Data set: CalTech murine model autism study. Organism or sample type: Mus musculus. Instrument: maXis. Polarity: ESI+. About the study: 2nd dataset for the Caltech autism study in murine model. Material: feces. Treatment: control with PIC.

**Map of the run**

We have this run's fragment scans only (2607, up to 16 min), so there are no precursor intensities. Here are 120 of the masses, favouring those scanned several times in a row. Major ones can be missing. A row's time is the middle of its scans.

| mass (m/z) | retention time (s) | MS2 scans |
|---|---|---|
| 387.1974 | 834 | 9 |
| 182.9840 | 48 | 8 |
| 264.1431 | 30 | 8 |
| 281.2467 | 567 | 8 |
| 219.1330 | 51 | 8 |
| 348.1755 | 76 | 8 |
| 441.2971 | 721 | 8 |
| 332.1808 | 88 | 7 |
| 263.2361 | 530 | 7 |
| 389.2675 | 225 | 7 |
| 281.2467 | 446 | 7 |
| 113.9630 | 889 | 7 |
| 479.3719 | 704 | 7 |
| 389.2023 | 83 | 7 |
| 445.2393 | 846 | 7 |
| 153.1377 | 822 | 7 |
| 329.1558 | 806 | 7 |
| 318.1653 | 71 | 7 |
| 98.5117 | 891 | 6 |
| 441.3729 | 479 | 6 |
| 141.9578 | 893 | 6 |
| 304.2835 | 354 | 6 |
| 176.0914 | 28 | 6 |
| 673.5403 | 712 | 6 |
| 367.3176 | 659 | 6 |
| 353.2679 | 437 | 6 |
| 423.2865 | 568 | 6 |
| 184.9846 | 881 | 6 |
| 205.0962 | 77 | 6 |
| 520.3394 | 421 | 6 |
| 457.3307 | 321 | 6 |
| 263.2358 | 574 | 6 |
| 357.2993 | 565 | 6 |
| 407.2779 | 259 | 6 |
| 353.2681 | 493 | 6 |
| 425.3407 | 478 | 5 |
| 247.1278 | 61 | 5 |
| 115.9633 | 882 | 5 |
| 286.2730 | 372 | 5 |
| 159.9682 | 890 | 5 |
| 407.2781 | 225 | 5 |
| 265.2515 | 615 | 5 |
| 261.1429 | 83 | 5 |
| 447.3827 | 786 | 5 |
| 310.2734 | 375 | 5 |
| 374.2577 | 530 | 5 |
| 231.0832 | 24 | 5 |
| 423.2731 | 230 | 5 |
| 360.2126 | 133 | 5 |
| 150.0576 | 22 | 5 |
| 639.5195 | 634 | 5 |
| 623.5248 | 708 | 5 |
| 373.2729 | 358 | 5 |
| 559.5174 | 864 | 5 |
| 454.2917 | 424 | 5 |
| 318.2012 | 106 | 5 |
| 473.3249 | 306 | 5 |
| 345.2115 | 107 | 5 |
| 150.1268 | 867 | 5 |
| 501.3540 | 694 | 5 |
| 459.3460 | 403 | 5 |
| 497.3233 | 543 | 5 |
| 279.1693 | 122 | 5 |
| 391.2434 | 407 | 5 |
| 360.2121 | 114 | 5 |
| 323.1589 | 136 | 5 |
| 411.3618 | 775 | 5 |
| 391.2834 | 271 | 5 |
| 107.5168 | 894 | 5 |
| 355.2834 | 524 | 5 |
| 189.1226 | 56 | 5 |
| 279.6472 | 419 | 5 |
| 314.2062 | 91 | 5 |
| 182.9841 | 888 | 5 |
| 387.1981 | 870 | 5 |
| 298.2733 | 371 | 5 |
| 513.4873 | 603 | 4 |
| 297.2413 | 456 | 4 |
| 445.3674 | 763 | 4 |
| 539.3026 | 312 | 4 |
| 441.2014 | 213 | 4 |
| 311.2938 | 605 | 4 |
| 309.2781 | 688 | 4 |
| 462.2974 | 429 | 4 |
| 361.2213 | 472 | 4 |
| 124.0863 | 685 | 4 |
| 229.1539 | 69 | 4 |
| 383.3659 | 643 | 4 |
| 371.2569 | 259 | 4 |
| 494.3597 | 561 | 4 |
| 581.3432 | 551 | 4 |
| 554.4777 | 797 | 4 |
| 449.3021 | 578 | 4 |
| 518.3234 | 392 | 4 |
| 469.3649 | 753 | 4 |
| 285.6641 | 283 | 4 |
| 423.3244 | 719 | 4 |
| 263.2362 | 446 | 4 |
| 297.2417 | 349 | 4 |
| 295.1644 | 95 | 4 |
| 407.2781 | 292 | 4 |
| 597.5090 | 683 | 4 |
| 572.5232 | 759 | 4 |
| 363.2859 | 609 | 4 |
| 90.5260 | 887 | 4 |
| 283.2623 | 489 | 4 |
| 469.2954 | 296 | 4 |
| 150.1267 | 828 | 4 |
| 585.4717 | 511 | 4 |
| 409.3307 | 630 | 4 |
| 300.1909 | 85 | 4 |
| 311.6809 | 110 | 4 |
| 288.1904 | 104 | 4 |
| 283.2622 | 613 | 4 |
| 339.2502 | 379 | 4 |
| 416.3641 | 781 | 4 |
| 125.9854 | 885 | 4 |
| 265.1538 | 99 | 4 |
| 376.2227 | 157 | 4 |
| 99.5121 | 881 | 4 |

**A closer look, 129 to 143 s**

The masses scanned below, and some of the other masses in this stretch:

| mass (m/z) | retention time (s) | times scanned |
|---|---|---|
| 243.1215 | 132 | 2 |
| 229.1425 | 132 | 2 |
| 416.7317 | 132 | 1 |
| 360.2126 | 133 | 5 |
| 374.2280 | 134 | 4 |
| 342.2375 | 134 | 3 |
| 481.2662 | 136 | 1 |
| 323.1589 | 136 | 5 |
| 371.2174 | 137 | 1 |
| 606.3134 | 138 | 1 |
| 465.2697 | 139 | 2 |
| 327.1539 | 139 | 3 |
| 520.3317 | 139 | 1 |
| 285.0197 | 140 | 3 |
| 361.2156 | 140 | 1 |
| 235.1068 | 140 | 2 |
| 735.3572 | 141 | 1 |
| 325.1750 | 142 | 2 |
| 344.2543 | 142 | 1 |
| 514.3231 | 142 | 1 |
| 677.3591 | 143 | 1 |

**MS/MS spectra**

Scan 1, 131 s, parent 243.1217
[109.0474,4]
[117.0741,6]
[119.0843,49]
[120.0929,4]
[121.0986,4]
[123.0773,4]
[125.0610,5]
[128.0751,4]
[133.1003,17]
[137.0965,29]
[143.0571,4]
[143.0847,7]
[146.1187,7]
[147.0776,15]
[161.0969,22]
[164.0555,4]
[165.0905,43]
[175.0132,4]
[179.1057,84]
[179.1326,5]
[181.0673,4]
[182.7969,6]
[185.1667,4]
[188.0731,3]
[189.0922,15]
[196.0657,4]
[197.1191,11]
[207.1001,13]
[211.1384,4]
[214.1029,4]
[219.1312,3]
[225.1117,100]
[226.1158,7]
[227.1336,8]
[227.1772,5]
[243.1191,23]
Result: Ion C12H19O5+, likely [M+H]+ of C12H18O5; structure open. Confidence 0.96.
Structure candidates for C12H18O5 [M+H]+, most likely first: O=C(O)CCC12CCCCC1(O)OC(=O)CC2, p=10% | O=C(O)CCC1(CCC(=O)O)CCCCC1=O, p=9% | O=C(O)CCCCC1C(=O)CCC1CC(=O)O (in silico), p=7% | CC1CCC(CC(=O)O)C(CCC(=O)O)C1=O, p=5% | 3-[3-(2-carboxyethyl)-2-oxocyclohexyl]propanoic acid, O=C(O)CCC1CCCC(CCC(=O)O)C1=O, p=4% | none of these, p=65%
Fragment ions: 119.0843 C9H11+ | 133.1003 C10H13+ | 143.0847 C11H11+ | 165.0905 C10H13O2+ loss of C2H6O3 | 179.1057 C11H15O2+ loss of CH2O2 + H2O | 207.1001 C12H15O3+ loss of 2 H2O | 225.1117 C12H17O4+ loss of H2O | 243.1191 C12H19O5+ (precursor)

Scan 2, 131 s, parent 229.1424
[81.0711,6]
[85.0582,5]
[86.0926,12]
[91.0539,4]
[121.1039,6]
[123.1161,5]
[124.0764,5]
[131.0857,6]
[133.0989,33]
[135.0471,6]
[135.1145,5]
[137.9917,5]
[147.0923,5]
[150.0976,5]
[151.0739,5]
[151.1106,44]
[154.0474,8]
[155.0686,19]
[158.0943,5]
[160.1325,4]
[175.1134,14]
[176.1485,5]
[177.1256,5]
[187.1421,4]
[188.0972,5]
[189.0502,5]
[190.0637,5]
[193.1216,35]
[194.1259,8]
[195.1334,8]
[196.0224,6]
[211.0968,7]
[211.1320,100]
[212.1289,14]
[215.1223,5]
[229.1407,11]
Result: Ion formula C12H21O4+; adduct and structure open. Confidence 0.97.
Fragment ions: 91.0539 C7H7+ | 123.1161 C9H15+ | 131.0857 C10H11+ | 151.0739 C9H11O2+ | 151.1106 C10H15O+ loss of C2H6O3 | 155.0686 C8H11O3+ loss of C4H10O | 193.1216 C12H17O2+ loss of 2 H2O | 211.1320 C12H19O3+ loss of H2O | 229.1407 C12H21O4+ (precursor)

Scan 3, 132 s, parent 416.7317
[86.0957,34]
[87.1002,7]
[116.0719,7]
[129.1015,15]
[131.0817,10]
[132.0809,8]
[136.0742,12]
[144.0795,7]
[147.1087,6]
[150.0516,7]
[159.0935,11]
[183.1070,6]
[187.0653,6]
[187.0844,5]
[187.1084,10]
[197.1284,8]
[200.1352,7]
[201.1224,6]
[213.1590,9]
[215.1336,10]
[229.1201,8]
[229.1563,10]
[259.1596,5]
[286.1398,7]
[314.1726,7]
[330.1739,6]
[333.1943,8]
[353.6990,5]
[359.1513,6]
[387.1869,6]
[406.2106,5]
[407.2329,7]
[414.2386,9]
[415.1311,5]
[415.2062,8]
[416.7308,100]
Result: Small ions: 144.0795 C10H10N+, 132.0809 C9H10N+, 129.1015 C6H13N2O+, 86.0957 C5H12N+. Commonly read as 86.0957 (leucine or isoleucine immonium), though other structures fit.

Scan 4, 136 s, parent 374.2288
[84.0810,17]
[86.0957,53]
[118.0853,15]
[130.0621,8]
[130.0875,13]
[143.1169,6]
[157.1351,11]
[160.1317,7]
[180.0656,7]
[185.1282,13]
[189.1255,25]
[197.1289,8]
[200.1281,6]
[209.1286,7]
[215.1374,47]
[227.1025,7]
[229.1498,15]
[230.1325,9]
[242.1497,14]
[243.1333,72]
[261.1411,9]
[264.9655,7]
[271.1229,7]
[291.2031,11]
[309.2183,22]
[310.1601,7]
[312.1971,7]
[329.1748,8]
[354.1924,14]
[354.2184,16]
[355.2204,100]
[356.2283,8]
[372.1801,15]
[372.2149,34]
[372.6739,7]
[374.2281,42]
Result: Best ion formula, uncertain: C17H32N3O6+. This scan alone may not settle the call. Confidence 0.81.
Structure candidates for C17H31N3O6 [M+H]+, most likely first: Glu-Ile-Leu, CCC(C)C(NC(=O)C(N)CCC(=O)O)C(=O)NC(CC(C)C)C(=O)O, p=6% | Leu-Glu-Ile, CCC(C)C(NC(=O)C(CCC(=O)O)NC(=O)C(N)CC(C)C)C(=O)O, p=6% | Glu-Leu-Ile, CCC(C)C(NC(=O)C(CC(C)C)NC(=O)C(N)CCC(=O)O)C(=O)O, p=5% | Leu-Glu-Leu, CC(C)CC(N)C(=O)NC(CCC(=O)O)C(=O)NC(CC(C)C)C(=O)O, p=4% | none of these, p=79%
Fragment ions: 84.0810 C5H10N+ | 86.0957 C5H12N+ | 118.0853 C5H12NO2+ | 143.1169 C7H15N2O+ | 160.1317 C8H18NO2+ | 185.1282 C9H17N2O2+ | 215.1374 C10H19N2O3+ | 227.1025 C10H15N2O4+ | 243.1333 C11H19N2O4+ | 374.2281 C17H32N3O6+ (precursor)

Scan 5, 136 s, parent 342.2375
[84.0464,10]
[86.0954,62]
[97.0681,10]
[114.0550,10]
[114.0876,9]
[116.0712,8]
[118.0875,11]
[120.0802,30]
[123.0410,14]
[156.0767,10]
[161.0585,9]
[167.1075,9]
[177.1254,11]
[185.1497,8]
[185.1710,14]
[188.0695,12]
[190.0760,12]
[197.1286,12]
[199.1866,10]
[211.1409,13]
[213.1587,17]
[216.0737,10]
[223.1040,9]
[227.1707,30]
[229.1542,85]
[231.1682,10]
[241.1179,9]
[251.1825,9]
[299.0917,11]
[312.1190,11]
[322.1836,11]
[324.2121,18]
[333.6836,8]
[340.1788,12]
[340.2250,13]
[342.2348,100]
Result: Small ions: 120.0802 C8H10N+, 114.0550 C5H8NO2+, 86.0954 C5H12N+. Commonly read as 120.0802 (phenylalanine immonium), 86.0954 (leucine or isoleucine immonium), though other structures fit. Ranked ion formulas (unconfirmed): C17H32N3O4+, score 0.16.

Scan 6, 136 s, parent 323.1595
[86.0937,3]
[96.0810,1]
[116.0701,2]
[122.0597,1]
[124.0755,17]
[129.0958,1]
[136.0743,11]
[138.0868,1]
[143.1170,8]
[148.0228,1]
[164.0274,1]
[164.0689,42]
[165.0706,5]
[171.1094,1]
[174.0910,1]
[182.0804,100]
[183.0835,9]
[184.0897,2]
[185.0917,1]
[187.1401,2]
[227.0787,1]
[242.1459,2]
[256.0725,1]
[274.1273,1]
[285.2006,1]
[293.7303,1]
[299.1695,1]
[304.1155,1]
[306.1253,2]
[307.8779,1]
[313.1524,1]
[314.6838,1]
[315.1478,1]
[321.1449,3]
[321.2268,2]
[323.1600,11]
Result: Best ion formula, uncertain: C16H23N2O5+. This scan alone may not settle the call. Confidence 0.82.
Fragment ions: 124.0755 C7H10NO+ | 136.0743 C8H10NO+ | 143.1170 C7H15N2O+ | 164.0689 C9H10NO2+ | 182.0804 C9H12NO3+ | 323.1600 C16H23N2O5+ (precursor)

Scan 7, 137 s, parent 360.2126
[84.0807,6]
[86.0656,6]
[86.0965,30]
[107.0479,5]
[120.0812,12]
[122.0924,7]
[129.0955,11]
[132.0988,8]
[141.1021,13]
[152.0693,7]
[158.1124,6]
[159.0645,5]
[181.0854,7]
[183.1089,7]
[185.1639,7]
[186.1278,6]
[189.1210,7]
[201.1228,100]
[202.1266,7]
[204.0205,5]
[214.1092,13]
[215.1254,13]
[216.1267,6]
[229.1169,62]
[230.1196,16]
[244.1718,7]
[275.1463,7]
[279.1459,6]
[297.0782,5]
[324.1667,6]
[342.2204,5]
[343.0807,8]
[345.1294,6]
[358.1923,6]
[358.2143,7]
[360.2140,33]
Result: Best ion formula, uncertain: C16H30N3O6+. Confidence 0.57.
Structure candidates for C16H29N3O6 [M+H]+, most likely first: Leu-Asp-Leu, CC(C)CC(N)C(=O)NC(CC(=O)O)C(=O)NC(CC(C)C)C(=O)O, p=10% | Ile-Asp-Ile, CCC(C)C(N)C(=O)NC(CC(=O)O)C(=O)NC(C(=O)O)C(C)CC, p=7% | Asp-Ile-Ile, CCC(C)C(NC(=O)C(NC(=O)C(N)CC(=O)O)C(C)CC)C(=O)O, p=7% | Asp-Leu-Leu, CC(C)CC(NC(=O)C(CC(C)C)NC(=O)C(N)CC(=O)O)C(=O)O, p=6% | Asp-Ile-Leu, CCC(C)C(NC(=O)C(N)CC(=O)O)C(=O)NC(CC(C)C)C(=O)O, p=5% | none of these, p=65%
Fragment ions: 84.0807 C5H10N+ | 86.0965 C5H12N+ | 107.0479 C7H7O+ | 120.0812 C8H10N+ | 122.0924 C3H12N3O2+ | 141.1021 C7H13N2O+ | 152.0693 C8H10NO2+ | 159.0645 C7H11O4+ | 181.0854 C10H13O3+ | 185.1639 C10H21N2O+ | 201.1228 C9H17N2O3+ | 214.1092 C13H14N2O+• | 229.1169 C10H17N2O4+ | 360.2140 C16H30N3O6+ (precursor)

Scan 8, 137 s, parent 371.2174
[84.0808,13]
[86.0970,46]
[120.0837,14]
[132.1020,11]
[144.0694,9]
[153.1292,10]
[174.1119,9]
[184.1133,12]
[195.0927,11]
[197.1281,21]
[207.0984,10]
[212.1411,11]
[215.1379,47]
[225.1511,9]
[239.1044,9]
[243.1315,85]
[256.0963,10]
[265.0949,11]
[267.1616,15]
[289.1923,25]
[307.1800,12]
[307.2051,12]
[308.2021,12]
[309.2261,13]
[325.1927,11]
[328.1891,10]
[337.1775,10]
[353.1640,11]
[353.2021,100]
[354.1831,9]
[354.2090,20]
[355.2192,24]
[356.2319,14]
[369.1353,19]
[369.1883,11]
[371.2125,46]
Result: Small ions: 174.1119 C8H16NO3+, 132.1020 C6H14NO2+, 84.0808 C5H10N+.

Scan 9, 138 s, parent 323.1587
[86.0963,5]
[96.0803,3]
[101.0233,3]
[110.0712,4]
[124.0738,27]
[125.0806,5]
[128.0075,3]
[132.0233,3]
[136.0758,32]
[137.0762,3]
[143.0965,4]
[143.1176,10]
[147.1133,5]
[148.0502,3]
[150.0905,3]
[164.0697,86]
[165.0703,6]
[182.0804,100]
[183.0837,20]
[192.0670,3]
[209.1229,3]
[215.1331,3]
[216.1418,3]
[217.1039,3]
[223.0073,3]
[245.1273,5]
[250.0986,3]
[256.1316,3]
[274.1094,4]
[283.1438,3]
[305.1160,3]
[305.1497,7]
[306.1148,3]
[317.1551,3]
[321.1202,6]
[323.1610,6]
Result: Best ion formula, uncertain: C16H23N2O5+. This scan alone may not settle the call. Confidence 0.83.
Fragment ions: 86.0963 C5H12N+ | 136.0758 C8H10NO+ | 143.1176 C7H15N2O+ | 164.0697 C9H10NO2+ | 182.0804 C9H12NO3+ | 245.1273 C14H17N2O2+ loss of C2H6O3 | 323.1610 C16H23N2O5+ (precursor)

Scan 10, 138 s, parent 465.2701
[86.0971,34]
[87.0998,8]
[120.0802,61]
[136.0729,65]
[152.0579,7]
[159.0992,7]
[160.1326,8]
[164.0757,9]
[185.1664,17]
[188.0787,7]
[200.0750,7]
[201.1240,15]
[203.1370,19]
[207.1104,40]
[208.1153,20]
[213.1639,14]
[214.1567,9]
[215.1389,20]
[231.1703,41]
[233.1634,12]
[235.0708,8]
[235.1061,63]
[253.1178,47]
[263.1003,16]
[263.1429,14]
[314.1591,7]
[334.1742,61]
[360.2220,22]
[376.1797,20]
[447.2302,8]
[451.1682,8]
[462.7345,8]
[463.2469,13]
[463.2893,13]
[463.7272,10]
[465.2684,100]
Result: Best ion formula, uncertain: C23H37N4O6+. This scan alone may not settle the call. Confidence 0.79.
Fragment ions: 120.0802 C8H10N+ | 152.0579 C7H8N2O2+• | 160.1326 C8H18NO2+ | 203.1370 C9H19N2O3+ | 215.1389 C10H19N2O3+ | 231.1703 C11H23N2O3+ | 233.1634 C14H21N2O+ | 235.0708 C11H11N2O4+ | 235.1061 C12H15N2O3+ | 253.1178 C12H17N2O4+ | 263.1003 C13H15N2O4+ | 314.1591 C15H24NO6+ | 334.1742 C17H24N3O4+ | 465.2684 C23H37N4O6+ (precursor)

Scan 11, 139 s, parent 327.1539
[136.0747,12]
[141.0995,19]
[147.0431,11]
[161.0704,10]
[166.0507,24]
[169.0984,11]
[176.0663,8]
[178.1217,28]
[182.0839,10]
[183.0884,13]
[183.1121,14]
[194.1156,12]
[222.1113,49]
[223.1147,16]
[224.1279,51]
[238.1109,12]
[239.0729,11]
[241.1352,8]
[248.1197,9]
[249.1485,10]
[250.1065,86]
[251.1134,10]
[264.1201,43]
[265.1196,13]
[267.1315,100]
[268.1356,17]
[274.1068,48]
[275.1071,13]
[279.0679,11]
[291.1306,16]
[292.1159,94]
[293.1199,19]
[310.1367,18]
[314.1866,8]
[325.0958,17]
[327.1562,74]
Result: Neutral losses: H2O + NH3 to 292.1159, C2H4O2 to 267.1315. Ranked ion formulas (unconfirmed): C15H23N2O6+, score 0.88. The first would be C15H22N2O6 as [M+H]+. Under C15H23N2O6+: assigned ions: 292.1159 C15H18NO5+, 274.1068 C15H16NO4+, 267.1315 C13H19N2O4+, 250.1065 C13H16NO4+, 224.1279 C12H18NO3+, 222.1113 C12H16NO3+, 194.1156 C11H16NO2+, 183.1121 C9H15N2O2+, 178.1217 C11H16NO+, 161.0704 C9H9N2O+, 147.0431 C9H7O2+, 136.0747 C8H10NO+.

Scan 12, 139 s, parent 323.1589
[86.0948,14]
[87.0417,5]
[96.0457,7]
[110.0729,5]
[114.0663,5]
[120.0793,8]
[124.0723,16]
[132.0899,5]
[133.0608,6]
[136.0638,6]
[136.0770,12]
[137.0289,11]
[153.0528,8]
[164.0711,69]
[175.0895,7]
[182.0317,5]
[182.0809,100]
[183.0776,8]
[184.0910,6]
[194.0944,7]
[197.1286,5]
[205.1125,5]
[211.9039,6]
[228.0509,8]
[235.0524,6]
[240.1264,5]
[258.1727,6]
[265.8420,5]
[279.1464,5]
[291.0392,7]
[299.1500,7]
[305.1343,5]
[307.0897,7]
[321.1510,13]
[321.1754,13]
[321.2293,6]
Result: Best ion formula, uncertain: C16H23N2O5+.

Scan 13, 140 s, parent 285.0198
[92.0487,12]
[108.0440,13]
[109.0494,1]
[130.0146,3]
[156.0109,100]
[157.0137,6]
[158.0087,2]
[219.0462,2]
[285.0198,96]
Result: Sulfachloropyridazine, Nc1ccc(S(=O)(=O)Nc2ccc(Cl)nn2)cc1; C10H9ClN4O2S, [M+H]+. No standard was run. Confidence 0.91. Class: Benzene and substituted derivatives.
Structure candidates for C10H9ClN4O2S [M+H]+, most likely first: Sulfachloropyridazine, Nc1ccc(S(=O)(=O)Nc2ccc(Cl)nn2)cc1, p=91% | Sulfaclozine, Nc1ccc(S(=O)(=O)Nc2cncc(Cl)n2)cc1, p=4% | none of these, p=5%
Fragment ions: 92.0487 C6H6N+ (*c1ccc(N)cc1) | 108.0440 C6H6NO+ | 156.0109 C6H6NO2S+ (*S(=O)(=O)c1ccc(N)cc1) | 285.0198 C10H10ClN4O2S+ (precursor)

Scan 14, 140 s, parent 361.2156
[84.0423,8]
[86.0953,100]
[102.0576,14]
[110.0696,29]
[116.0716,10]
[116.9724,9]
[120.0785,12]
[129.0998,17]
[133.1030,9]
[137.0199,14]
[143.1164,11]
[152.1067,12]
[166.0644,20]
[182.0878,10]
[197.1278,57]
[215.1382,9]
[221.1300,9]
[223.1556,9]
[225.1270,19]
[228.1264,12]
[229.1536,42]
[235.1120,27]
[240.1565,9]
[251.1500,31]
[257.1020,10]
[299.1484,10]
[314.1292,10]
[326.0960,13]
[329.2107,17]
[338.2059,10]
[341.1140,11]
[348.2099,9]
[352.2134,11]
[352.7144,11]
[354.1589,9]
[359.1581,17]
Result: Small ions: 152.1067 C9H14NO+, 86.0953 C5H12N+. Commonly read as 86.0953 (leucine or isoleucine immonium), though other structures fit.

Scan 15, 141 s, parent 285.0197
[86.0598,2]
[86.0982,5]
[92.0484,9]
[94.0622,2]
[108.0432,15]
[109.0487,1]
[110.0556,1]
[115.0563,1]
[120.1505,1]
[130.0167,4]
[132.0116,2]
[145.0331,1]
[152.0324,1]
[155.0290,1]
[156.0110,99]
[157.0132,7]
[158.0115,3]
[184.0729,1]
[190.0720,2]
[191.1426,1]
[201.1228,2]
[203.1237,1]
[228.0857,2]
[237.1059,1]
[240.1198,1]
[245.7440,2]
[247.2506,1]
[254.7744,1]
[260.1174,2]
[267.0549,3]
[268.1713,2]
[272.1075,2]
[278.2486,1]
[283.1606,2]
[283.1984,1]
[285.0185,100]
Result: [M+H]+ of C10H9ClN4O2S, probably Sulfachloropyridazine, Nc1ccc(S(=O)(=O)Nc2ccc(Cl)nn2)cc1. Confidence 0.88. Class: Benzene and substituted derivatives.
Structure candidates for C10H9ClN4O2S [M+H]+, most likely first: Sulfachloropyridazine, Nc1ccc(S(=O)(=O)Nc2ccc(Cl)nn2)cc1, p=88% | Sulfaclozine, Nc1ccc(S(=O)(=O)Nc2cncc(Cl)n2)cc1, p=4% | none of these, p=8%
Fragment ions: 92.0484 C6H6N+ (*c1ccc(N)cc1) | 108.0432 C6H6NO+ | 130.0167 C4H5ClN3+ (*Nc1ccc(Cl)nn1) | 156.0110 C6H6NO2S+ (*S(=O)(=O)c1ccc(N)cc1) | 285.0185 C10H10ClN4O2S+ (precursor)

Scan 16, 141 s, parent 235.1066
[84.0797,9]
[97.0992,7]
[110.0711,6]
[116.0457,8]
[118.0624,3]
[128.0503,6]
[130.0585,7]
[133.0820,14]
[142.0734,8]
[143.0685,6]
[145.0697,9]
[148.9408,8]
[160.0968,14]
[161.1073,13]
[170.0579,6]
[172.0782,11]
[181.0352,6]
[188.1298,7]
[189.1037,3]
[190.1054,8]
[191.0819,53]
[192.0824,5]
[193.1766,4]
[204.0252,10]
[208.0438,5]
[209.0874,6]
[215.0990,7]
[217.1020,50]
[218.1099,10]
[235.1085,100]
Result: Neutral losses: HF to 215.0990, C2H2O3 to 161.1073. Small ions: 160.0968 C7H14NO3+, 84.0797 C5H10N+. Commonly read as 84.0797 (lysine or pipecolate immonium), though other structures fit.

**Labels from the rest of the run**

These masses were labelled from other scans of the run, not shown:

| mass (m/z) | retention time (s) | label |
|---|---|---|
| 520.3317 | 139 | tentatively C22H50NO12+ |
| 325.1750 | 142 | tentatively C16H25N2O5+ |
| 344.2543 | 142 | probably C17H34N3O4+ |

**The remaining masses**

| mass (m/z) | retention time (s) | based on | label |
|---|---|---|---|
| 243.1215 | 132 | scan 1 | probably C12H18O5 [M+H]+ |
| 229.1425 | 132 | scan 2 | C12H21O4+ |
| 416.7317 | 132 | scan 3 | unlabelled |
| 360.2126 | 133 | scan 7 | tentatively C16H30N3O6+ |
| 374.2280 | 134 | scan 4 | tentatively C17H32N3O6+ |
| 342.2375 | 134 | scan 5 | unlabelled |
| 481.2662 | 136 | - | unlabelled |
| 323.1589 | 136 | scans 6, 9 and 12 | tentatively C16H23N2O5+ |
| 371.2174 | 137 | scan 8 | unlabelled |
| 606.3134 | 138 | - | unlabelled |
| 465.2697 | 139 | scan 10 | tentatively C23H37N4O6+ |
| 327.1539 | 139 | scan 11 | unlabelled |
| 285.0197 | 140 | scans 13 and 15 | Sulfachloropyridazine, C10H9ClN4O2S [M+H]+, often an added standard |
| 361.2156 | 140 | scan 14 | unlabelled |
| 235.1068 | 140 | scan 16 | unlabelled |
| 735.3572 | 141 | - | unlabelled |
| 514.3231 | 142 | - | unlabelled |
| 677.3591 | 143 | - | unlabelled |